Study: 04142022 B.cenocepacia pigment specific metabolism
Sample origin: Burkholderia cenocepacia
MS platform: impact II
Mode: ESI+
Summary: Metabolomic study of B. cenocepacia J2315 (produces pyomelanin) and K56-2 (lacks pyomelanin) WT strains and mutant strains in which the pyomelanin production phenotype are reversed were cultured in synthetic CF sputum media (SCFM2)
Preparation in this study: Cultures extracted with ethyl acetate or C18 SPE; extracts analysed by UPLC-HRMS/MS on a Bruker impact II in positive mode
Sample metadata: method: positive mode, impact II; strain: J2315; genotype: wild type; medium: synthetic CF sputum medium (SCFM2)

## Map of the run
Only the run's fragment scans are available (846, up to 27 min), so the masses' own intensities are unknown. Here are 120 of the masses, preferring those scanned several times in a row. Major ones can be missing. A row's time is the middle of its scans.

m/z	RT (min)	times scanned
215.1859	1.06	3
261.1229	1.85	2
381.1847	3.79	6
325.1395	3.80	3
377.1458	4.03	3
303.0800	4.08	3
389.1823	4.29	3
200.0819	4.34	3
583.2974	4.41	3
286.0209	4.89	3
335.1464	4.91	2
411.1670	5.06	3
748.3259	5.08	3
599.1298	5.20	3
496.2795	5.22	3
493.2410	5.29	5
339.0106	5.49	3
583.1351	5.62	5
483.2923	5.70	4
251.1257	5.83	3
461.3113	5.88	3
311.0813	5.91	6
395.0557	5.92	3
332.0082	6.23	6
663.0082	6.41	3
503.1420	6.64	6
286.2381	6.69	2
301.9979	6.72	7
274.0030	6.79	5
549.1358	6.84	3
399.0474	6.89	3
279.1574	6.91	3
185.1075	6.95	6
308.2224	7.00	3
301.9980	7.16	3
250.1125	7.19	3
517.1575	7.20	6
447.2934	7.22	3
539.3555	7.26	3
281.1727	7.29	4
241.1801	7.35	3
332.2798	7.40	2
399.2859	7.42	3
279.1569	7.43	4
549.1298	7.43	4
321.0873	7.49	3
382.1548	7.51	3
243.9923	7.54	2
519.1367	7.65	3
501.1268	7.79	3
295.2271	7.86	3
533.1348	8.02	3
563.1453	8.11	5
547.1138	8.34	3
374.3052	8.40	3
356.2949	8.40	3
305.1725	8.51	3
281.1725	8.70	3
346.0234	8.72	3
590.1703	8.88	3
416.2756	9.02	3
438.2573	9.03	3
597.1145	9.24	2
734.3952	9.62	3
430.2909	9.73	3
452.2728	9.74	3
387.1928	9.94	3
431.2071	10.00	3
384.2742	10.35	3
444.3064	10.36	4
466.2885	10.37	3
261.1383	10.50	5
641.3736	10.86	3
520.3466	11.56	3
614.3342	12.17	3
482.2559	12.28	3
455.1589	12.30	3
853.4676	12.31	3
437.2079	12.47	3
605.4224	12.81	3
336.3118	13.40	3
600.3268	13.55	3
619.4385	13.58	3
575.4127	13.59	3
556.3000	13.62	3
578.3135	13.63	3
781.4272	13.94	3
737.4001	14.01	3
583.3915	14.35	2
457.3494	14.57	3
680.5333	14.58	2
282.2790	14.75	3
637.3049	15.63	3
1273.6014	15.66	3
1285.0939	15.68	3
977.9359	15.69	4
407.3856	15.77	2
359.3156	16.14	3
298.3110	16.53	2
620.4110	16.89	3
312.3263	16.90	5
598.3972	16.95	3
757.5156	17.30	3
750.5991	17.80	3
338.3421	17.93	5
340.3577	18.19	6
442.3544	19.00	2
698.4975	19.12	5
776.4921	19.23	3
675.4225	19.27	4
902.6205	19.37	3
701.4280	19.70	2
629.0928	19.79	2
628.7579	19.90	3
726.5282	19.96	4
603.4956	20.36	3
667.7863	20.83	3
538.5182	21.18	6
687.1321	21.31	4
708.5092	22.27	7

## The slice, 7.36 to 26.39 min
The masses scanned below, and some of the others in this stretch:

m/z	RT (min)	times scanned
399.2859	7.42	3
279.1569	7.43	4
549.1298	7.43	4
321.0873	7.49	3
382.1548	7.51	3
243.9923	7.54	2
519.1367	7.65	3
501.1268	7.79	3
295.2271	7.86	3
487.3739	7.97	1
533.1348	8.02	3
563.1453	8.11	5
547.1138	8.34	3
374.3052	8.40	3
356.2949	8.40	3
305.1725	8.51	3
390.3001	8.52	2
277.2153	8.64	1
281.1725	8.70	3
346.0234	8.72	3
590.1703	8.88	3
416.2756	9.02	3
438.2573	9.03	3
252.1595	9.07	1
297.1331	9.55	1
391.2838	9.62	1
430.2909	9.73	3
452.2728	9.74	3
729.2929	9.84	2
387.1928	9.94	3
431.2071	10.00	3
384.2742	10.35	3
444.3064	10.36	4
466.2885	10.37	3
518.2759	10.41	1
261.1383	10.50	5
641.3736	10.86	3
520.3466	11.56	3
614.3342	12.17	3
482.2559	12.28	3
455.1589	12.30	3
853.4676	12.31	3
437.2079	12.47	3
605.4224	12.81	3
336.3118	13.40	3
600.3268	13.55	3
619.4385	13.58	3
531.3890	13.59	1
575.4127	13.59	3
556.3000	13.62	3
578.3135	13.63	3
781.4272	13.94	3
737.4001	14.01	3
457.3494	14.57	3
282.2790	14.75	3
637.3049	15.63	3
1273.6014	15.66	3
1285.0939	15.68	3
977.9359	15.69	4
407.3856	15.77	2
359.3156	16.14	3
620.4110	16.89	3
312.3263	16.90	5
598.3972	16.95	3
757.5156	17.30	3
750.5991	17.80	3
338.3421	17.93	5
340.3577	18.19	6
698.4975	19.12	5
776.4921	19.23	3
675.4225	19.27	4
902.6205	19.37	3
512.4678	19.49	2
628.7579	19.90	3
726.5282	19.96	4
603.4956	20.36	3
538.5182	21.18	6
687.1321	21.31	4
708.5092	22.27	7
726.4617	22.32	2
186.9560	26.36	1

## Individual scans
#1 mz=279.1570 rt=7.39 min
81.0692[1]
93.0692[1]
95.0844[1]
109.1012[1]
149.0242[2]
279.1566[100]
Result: Best ion formula, uncertain: C14H24NaO4+.
Peaks:
81.0692 C6H9+ (C8H15NaO4 lost)
93.0692 C7H9+ (C7H15NaO4 lost)
95.0844 C7H11+ (C7H13NaO4 lost)
109.1012 C8H13+ (C6H11NaO4 lost)
279.1566 precursor

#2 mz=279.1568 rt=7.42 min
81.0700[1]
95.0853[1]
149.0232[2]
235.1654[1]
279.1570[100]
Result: Best ion formula, uncertain: C14H24NaO4+.
Peaks:
81.0700 C6H9+ (C8H15NaO4 lost)
95.0853 C7H11+ (C7H13NaO4 lost)
235.1654 C13H24NaO2+ (CO2 lost)
279.1570 precursor

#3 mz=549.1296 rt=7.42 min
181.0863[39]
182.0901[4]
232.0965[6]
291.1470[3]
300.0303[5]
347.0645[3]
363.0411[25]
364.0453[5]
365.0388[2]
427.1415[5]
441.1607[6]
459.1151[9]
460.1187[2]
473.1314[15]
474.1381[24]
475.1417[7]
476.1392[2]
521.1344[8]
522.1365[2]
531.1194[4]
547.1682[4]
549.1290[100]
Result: Losses from the precursor: H2O to 531.1194, CO to 521.1344. No confident formula. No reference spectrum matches.

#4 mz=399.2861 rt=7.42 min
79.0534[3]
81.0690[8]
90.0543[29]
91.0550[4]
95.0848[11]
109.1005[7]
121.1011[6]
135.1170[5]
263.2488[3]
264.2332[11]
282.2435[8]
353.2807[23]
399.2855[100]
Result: Likely formula C21H38N2O5 ([M+H]+, ion C21H39N2O5+). Class: Carboxylic acids and derivatives.
Peaks:
79.0534 C6H7+
81.0690 C6H9+
90.0543 C3H8NO2+
95.0848 C7H11+
109.1005 C8H13+
121.1011 C9H13+
135.1170 C10H15+
263.2488 C17H31N2+ (C4H8O5 lost)
282.2435 C17H32NO2+ (C4H7NO3 lost)
353.2807 C20H37N2O3+ (CH2O2 lost)
399.2855 precursor

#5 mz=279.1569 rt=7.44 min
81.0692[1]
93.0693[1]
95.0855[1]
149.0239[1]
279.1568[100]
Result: Best ion formula, uncertain: C14H24NaO4+. A better scan would help confirm this.
Peaks:
81.0692 C6H9+ (C8H15NaO4 lost)
93.0693 C7H9+ (C7H15NaO4 lost)
95.0855 C7H11+ (C7H13NaO4 lost)
279.1568 precursor

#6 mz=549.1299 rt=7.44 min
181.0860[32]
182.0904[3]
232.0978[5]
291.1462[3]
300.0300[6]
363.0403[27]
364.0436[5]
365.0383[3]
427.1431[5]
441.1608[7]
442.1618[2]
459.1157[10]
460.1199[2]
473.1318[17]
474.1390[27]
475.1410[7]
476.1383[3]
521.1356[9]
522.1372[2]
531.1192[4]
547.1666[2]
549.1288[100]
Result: Losses from the precursor: H2O to 531.1192, CO to 521.1356. No confident formula. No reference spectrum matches.

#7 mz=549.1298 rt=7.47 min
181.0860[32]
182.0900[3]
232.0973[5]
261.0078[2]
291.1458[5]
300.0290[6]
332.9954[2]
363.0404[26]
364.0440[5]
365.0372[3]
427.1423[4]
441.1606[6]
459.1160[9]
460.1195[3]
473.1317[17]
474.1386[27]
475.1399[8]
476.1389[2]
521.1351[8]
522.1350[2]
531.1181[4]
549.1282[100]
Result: Losses from the precursor: H2O to 531.1181, CO to 521.1351. No confident formula. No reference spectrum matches.

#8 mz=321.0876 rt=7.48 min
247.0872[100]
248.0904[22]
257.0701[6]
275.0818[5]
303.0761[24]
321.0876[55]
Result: Likely formula C18H12N2O4 ([M+H]+, ion C18H13N2O4+).
Peaks:
247.0872 C16H11N2O+ (C2H2O3 lost)
257.0701 C17H9N2O+ (CH2O2 + H2O lost)
275.0818 C17H11N2O2+ (CH2O2 lost)
303.0761 C18H11N2O3+ (H2O lost)
321.0876 precursor

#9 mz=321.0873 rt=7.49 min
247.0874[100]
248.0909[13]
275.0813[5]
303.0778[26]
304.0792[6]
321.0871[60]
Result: Likely formula C18H12N2O4 ([M+H]+, ion C18H13N2O4+).
Peaks:
247.0874 C16H11N2O+ (C2H2O3 lost)
275.0813 C17H11N2O2+ (CH2O2 lost)
321.0871 precursor

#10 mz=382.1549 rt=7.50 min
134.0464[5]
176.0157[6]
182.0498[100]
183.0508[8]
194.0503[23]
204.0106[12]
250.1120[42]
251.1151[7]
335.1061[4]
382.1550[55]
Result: [M+H]+ of C16H23N5O4S, probably CSc1nc(NCC=C(C)C)c2ncn(C3OC(CO)C(O)C3O)c2n1. Class: Purine nucleosides.
Ranked candidates for C16H23N5O4S [M+H]+:
76% CSc1nc(NCC=C(C)C)c2ncn(C3OC(CO)C(O)C3O)c2n1
24% not listed
Peaks:
134.0464 C5H4N5+
176.0157 C9H6NOS+
182.0498 C6H8N5S+
194.0503 C9H10N2OS+•
204.0106 C10H6NO2S+ (C6H18N4O2 lost)
250.1120 C11H16N5S+ from *n1cnc2c(NCC=C(C)C)nc(SC)nc21
382.1550 precursor

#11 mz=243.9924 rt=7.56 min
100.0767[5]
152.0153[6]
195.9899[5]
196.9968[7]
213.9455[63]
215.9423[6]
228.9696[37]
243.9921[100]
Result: Ranked ion formulas (unconfirmed): C10H8Cl2NO2+, score 0.55. Top candidate: [M+H]+ of C10H7Cl2NO2. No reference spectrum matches.

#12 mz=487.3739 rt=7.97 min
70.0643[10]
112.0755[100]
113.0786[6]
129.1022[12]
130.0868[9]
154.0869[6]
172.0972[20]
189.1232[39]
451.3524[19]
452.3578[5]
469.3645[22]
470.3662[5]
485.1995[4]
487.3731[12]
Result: Likely formula C26H50N2O6 ([M+H]+, ion C26H51N2O6+).
Peaks:
70.0643 C4H8N+
112.0755 C6H10NO+
129.1022 C6H13N2O+
130.0868 C6H12NO2+
172.0972 C8H14NO3+
189.1232 C8H17N2O3+
451.3524 C26H47N2O4+ (2 H2O lost)
469.3645 C26H49N2O5+ (H2O lost)
487.3731 precursor

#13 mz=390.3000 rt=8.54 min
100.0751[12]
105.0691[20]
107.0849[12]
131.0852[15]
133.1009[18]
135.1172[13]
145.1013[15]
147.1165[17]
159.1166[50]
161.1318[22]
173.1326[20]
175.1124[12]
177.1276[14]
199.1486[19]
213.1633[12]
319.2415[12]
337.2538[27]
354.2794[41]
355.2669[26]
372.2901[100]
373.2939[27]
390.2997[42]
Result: The ion is C24H40NO3+. Class: Steroids and steroid derivatives.
Peaks:
100.0751 C5H10NO+
105.0691 C8H9+
107.0849 C8H11+
131.0852 C10H11+
133.1009 C10H13+
135.1172 C10H15+
145.1013 C11H13+
147.1165 C11H15+
159.1166 C12H15+
161.1318 C12H17+
173.1326 C13H17+
177.1276 C12H17O+
199.1486 C15H19+ (C9H21NO3 lost)
213.1633 C16H21+ (C8H19NO3 lost)
319.2415 C24H31+
337.2538 C24H33O+ (2 H2O + NH3 lost)
354.2794 C24H36NO+ (2 H2O lost)
372.2901 C24H38NO2+ (H2O lost)
390.2997 precursor

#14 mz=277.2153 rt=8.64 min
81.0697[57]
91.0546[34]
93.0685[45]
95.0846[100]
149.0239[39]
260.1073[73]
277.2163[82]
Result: The ion is C18H29O2+.
Ranked candidates for C18H28O2 [M+H]+:
11% Bolandiol, CC12CCC3C4CCC(O)C=C4CCC3C1CCC2O
89% not listed
Peaks:
81.0697 C6H9+ (C12H20O2 lost)
91.0546 C7H7+ (C11H22O2 lost)
95.0846 C7H11+ (C11H18O2 lost)
277.2163 precursor

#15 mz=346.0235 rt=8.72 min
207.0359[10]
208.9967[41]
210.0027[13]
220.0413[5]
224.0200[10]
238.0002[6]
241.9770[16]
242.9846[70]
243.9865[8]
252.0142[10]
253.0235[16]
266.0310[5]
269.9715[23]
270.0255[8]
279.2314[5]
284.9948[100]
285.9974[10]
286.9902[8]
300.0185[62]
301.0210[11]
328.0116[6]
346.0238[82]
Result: Likely metal adduct ion.

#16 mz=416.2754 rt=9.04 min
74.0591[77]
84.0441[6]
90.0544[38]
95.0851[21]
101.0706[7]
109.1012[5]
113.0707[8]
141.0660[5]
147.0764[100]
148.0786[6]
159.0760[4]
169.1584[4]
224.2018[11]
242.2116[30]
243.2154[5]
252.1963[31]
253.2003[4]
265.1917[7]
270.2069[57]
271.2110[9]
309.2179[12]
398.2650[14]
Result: Likely formula C20H37N3O6 ([M+H]+, ion C20H38N3O6+). Class: Carboxylic acids and derivatives.
Peaks:
74.0591 C3H8NO+
84.0441 C4H6NO+
90.0544 C3H8NO2+
95.0851 C7H11+
101.0706 C4H9N2O+
109.1012 C8H13+
113.0707 C5H9N2O+
141.0660 C6H9N2O2+
147.0764 C5H11N2O3+
159.0760 C6H11N2O3+
169.1584 C11H21O+
242.2116 C14H28NO2+ (C6H10N2O4 lost)
252.1963 C15H26NO2+ (C5H12N2O4 lost)
265.1917 C15H25N2O2+ (C5H13NO4 lost)
270.2069 C15H28NO3+ (C5H10N2O3 lost)
309.2179 C17H29N2O3+ (C3H9NO3 lost)
398.2650 C20H36N3O5+ (H2O lost)

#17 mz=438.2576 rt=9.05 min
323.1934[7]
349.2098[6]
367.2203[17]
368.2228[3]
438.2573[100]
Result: Appears at about the same time as scan 16, and together they fit one molecule, C20H37N3O6, as [M+H]+ there and [M+Na]+ here. So this ion is probably C20H37N3NaO6+.
Peaks:
323.1934 C15H28N2NaO4+ (C5H9NO2 lost)
438.2573 precursor

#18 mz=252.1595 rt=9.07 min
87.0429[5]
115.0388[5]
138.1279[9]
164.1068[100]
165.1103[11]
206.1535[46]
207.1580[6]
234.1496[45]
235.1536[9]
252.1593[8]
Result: Likely formula C14H21NO3 ([M+H]+, ion C14H22NO3+).
Peaks:
87.0429 C4H7O2+ (C10H15NO lost)
115.0388 C5H7O3+ (C9H15N lost)
138.1279 C9H16N+ (C5H6O3 lost)
164.1068 C10H14NO+ (C4H8O2 lost)
206.1535 C13H20NO+ (CH2O2 lost)
234.1496 C14H20NO2+ (H2O lost)
252.1593 precursor

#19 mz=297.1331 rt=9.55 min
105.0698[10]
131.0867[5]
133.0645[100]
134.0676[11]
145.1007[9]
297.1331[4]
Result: Likely formula C15H20O6 ([M+H]+, ion C15H21O6+).
Peaks:
105.0698 C8H9+ (C7H12O6 lost)
133.0645 C9H9O+ (C6H12O5 lost)
145.1007 C11H13+ (C4H8O6 lost)
297.1331 precursor

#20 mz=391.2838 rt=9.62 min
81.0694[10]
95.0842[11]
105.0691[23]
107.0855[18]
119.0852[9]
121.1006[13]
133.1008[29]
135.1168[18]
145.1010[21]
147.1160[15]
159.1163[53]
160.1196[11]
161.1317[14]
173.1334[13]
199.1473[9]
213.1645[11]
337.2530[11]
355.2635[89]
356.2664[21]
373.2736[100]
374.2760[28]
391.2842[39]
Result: The ion is C24H39O4+. Class: Steroids and steroid derivatives.
Peaks:
81.0694 C6H9+
105.0691 C8H9+
107.0855 C8H11+
119.0852 C9H11+
121.1006 C9H13+
133.1008 C10H13+
135.1168 C10H15+
145.1010 C11H13+
147.1160 C11H15+
159.1163 C12H15+
161.1317 C12H17+
199.1473 C15H19+ (C9H20O4 lost)
213.1645 C16H21+ (C8H18O4 lost)
337.2530 C24H33O+ (3 H2O lost)
355.2635 C24H35O2+ (2 H2O lost)
373.2736 C24H37O3+ (H2O lost)
391.2842 precursor

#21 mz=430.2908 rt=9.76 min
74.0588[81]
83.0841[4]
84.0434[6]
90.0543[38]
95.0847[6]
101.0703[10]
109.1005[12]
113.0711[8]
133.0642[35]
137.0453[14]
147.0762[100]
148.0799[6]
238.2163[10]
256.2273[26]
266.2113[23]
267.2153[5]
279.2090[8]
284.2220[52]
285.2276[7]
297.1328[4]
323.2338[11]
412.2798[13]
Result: Likely formula C21H39N3O6 ([M+H]+, ion C21H40N3O6+). Class: Carboxylic acids and derivatives.
Ranked candidates for C21H39N3O6 [M+H]+:
16% CCCCCCCCCCCC(=O)NC(C(=O)NCC(=O)NC(C)C(=O)O)C(C)O (in silico)
84% not listed
Peaks:
74.0588 C3H8NO+
84.0434 C4H6NO+
90.0543 C3H8NO2+
95.0847 C7H11+
101.0703 C4H9N2O+
109.1005 C8H13+
113.0711 C5H9N2O+
133.0642 C9H9O+
147.0762 C5H11N2O3+
238.2163 C15H28NO+ (C6H12N2O5 lost)
256.2273 C15H30NO2+ (C6H10N2O4 lost)
266.2113 C16H28NO2+ (C5H12N2O4 lost)
284.2220 C16H30NO3+ (C5H10N2O3 lost)
323.2338 C18H31N2O3+ (C3H9NO3 lost)
412.2798 C21H38N3O5+ (H2O lost)

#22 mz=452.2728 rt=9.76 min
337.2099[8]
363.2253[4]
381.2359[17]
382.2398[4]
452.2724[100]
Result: Appears at about the same time as scan 21, and together they fit one molecule, C21H39N3O6, as [M+H]+ there and [M+Na]+ here. So this ion is probably C21H39N3NaO6+.

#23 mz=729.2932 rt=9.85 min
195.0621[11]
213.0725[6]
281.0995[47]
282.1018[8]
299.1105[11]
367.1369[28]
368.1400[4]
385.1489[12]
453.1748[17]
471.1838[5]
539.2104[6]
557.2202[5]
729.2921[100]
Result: Likely formula C32H50O17 ([M+Na]+, ion C32H50NaO17+). Class: Carboxylic acids and derivatives.
Ranked candidates for C32H50O17 [M+Na]+:
23% CC(O)CC(=O)OC(C)CC(=O)OC(C)CC(=O)OC(C)CC(=O)OC(C)CC(=O)OC(C)CC(=O)OC(C)CC(=O)OC(C)CC(=O)O (in silico)
77% not listed
Peaks:
195.0621 C8H12NaO4+
213.0725 C8H14NaO5+
385.1489 C18H25O9+
453.1748 C22H29O10+
729.2921 precursor

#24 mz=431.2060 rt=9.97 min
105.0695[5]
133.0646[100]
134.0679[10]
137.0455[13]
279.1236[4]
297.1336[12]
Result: Likely formula C24H30O7 ([M+H]+, ion C24H31O7+). Class: Benzene and substituted derivatives.
Peaks:
105.0695 C8H9+
133.0646 C9H9O+
279.1236 C15H19O5+ (C9H12O2 lost)
297.1336 C15H21O6+ (C9H10O lost)

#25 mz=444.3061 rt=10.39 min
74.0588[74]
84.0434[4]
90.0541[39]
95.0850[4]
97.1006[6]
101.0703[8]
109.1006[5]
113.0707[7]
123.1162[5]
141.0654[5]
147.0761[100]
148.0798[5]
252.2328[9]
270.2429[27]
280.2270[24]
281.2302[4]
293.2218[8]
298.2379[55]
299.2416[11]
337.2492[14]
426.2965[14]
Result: Likely formula C22H41N3O6 ([M+H]+, ion C22H42N3O6+). Class: Carboxylic acids and derivatives.
Peaks:
74.0588 C3H8NO+
84.0434 C4H6NO+
90.0541 C3H8NO2+
95.0850 C7H11+
97.1006 C7H13+
101.0703 C4H9N2O+
109.1006 C8H13+
113.0707 C5H9N2O+
123.1162 C9H15+
141.0654 C6H9N2O2+
147.0761 C5H11N2O3+
252.2328 C16H30NO+ (C6H12N2O5 lost)
270.2429 C16H32NO2+ (C6H10N2O4 lost)
280.2270 C17H30NO2+ (C5H12N2O4 lost)
293.2218 C17H29N2O2+ (C5H13NO4 lost)
298.2379 C17H32NO3+ (C5H10N2O3 lost)
337.2492 C19H33N2O3+ (C3H9NO3 lost)
426.2965 C22H40N3O5+ (H2O lost)

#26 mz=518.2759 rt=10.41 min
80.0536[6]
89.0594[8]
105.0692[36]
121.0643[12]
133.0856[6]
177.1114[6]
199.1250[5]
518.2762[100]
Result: Small ions: 105.0692 C8H9+, 89.0594 C4H9O2+. Often a marker: 89.0594 (polyethylene glycol unit); isomers are possible. No confident formula. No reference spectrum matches.

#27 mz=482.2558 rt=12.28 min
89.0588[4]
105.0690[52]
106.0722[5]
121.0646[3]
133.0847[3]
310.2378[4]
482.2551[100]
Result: Small ions: 105.0690 C8H9+, 89.0588 C4H9O2+. No confident formula. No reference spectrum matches.

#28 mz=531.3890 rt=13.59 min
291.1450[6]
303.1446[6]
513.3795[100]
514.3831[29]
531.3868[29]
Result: Ranked ion formulas (unconfirmed): C30H51N4O4+, score 0.25. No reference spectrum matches.

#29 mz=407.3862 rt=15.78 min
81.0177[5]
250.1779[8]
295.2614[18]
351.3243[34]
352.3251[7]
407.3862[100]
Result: Losses from the precursor: C4H8 to 351.3243. Ranked ion formulas (unconfirmed): C27H51O2+, score 0.27. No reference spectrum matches.

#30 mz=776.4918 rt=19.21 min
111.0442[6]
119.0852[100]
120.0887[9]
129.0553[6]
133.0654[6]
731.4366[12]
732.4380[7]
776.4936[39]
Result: Small ions: 129.0553 C6H9O3+, 119.0852 C9H11+, 111.0442 C6H7O2+. No confident formula. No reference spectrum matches.

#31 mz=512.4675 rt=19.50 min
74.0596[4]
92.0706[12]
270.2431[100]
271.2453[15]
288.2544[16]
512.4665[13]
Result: Best ion formula, uncertain: C31H62NO4+.
Peaks:
74.0596 C3H8NO+
92.0706 C3H10NO2+
270.2431 C16H32NO2+
512.4665 precursor

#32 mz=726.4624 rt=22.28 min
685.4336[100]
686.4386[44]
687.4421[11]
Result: Ranked ion formulas (unconfirmed): C35H68NO14+, score 0.09. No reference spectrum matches.

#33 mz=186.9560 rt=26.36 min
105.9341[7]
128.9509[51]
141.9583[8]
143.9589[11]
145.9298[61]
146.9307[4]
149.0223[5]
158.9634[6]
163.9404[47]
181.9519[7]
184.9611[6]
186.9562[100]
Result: Likely inorganic or metal-containing ion.

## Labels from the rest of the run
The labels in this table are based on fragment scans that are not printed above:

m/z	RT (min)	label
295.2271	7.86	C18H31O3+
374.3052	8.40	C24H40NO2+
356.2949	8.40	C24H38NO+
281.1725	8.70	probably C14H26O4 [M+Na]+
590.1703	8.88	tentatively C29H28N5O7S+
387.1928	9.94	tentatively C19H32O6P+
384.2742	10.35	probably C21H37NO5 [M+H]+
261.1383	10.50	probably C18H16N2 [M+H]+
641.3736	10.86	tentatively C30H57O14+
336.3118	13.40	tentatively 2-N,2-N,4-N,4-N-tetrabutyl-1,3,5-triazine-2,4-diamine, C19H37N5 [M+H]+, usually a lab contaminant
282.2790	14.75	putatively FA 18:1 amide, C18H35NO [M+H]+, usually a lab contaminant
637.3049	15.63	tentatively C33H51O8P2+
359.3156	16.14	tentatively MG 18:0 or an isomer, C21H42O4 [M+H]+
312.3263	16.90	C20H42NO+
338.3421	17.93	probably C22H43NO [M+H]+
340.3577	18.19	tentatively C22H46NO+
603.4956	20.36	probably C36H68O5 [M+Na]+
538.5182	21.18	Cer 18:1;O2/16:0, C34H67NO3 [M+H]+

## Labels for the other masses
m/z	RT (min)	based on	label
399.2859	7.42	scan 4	probably C21H38N2O5 [M+H]+
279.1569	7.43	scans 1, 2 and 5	tentatively C14H24NaO4+
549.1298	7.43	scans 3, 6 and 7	unlabelled
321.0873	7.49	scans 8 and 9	probably C18H12N2O4 [M+H]+
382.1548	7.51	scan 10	likely CSc1nc(NCC=C(C)C)c2ncn(C3OC(CO)C(O)C3O)c2n1, C16H23N5O4S [M+H]+
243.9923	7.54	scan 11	unlabelled
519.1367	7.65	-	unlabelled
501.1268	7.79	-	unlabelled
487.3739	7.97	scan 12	probably C26H50N2O6 [M+H]+
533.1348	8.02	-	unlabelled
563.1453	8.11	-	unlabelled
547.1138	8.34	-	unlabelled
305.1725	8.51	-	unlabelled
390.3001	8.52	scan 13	C24H40NO3+
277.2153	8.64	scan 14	C18H29O2+
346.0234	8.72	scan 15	probably a metal adduct ion
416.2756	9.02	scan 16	probably C20H37N3O6 [M+H]+
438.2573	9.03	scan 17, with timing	probably [M+Na]+ of the molecule that gives 416.2756 (C20H37N3O6)
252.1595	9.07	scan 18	probably C14H21NO3 [M+H]+
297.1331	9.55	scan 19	probably C15H20O6 [M+H]+
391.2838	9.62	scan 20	C24H39O4+
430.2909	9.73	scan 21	probably C21H39N3O6 [M+H]+
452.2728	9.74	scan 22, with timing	probably [M+Na]+ of the molecule that gives 430.2909 (C21H39N3O6)
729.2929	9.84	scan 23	probably C32H50O17 [M+Na]+
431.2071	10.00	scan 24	probably C24H30O7 [M+H]+
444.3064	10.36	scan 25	probably C22H41N3O6 [M+H]+
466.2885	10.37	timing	probably [M+Na]+ of the molecule that gives 444.3064 (C22H41N3O6)
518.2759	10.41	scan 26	unlabelled
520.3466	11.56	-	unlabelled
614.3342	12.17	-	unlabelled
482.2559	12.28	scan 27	unlabelled
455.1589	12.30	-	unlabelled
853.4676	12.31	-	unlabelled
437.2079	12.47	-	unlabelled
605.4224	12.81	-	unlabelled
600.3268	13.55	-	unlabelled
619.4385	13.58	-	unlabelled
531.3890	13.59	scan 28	unlabelled
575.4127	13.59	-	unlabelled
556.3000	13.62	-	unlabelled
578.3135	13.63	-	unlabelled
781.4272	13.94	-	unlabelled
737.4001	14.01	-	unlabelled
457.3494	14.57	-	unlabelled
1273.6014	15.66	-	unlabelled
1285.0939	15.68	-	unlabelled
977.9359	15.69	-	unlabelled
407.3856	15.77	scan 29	unlabelled
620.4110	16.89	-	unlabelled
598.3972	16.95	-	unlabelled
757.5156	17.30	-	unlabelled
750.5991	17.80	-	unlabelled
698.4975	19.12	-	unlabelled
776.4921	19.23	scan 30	unlabelled
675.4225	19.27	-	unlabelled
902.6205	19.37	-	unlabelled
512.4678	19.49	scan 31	tentatively C31H62NO4+
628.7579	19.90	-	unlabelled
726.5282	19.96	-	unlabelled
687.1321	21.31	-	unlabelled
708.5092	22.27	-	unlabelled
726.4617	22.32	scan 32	unlabelled
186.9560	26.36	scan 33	probably an inorganic or metal-containing ion

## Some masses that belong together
- At 9.02 min, 2 masses probably come from one molecule, C20H37N3O6: 416.2756 [M+H]+ and 438.2573 [M+Na]+.
- At 9.73 min, 2 masses probably come from one molecule, C21H39N3O6: 430.2909 [M+H]+ and 452.2728 [M+Na]+.
- At 10.36 min, 2 masses probably come from one molecule, C22H41N3O6: 444.3064 [M+H]+ and 466.2885 [M+Na]+.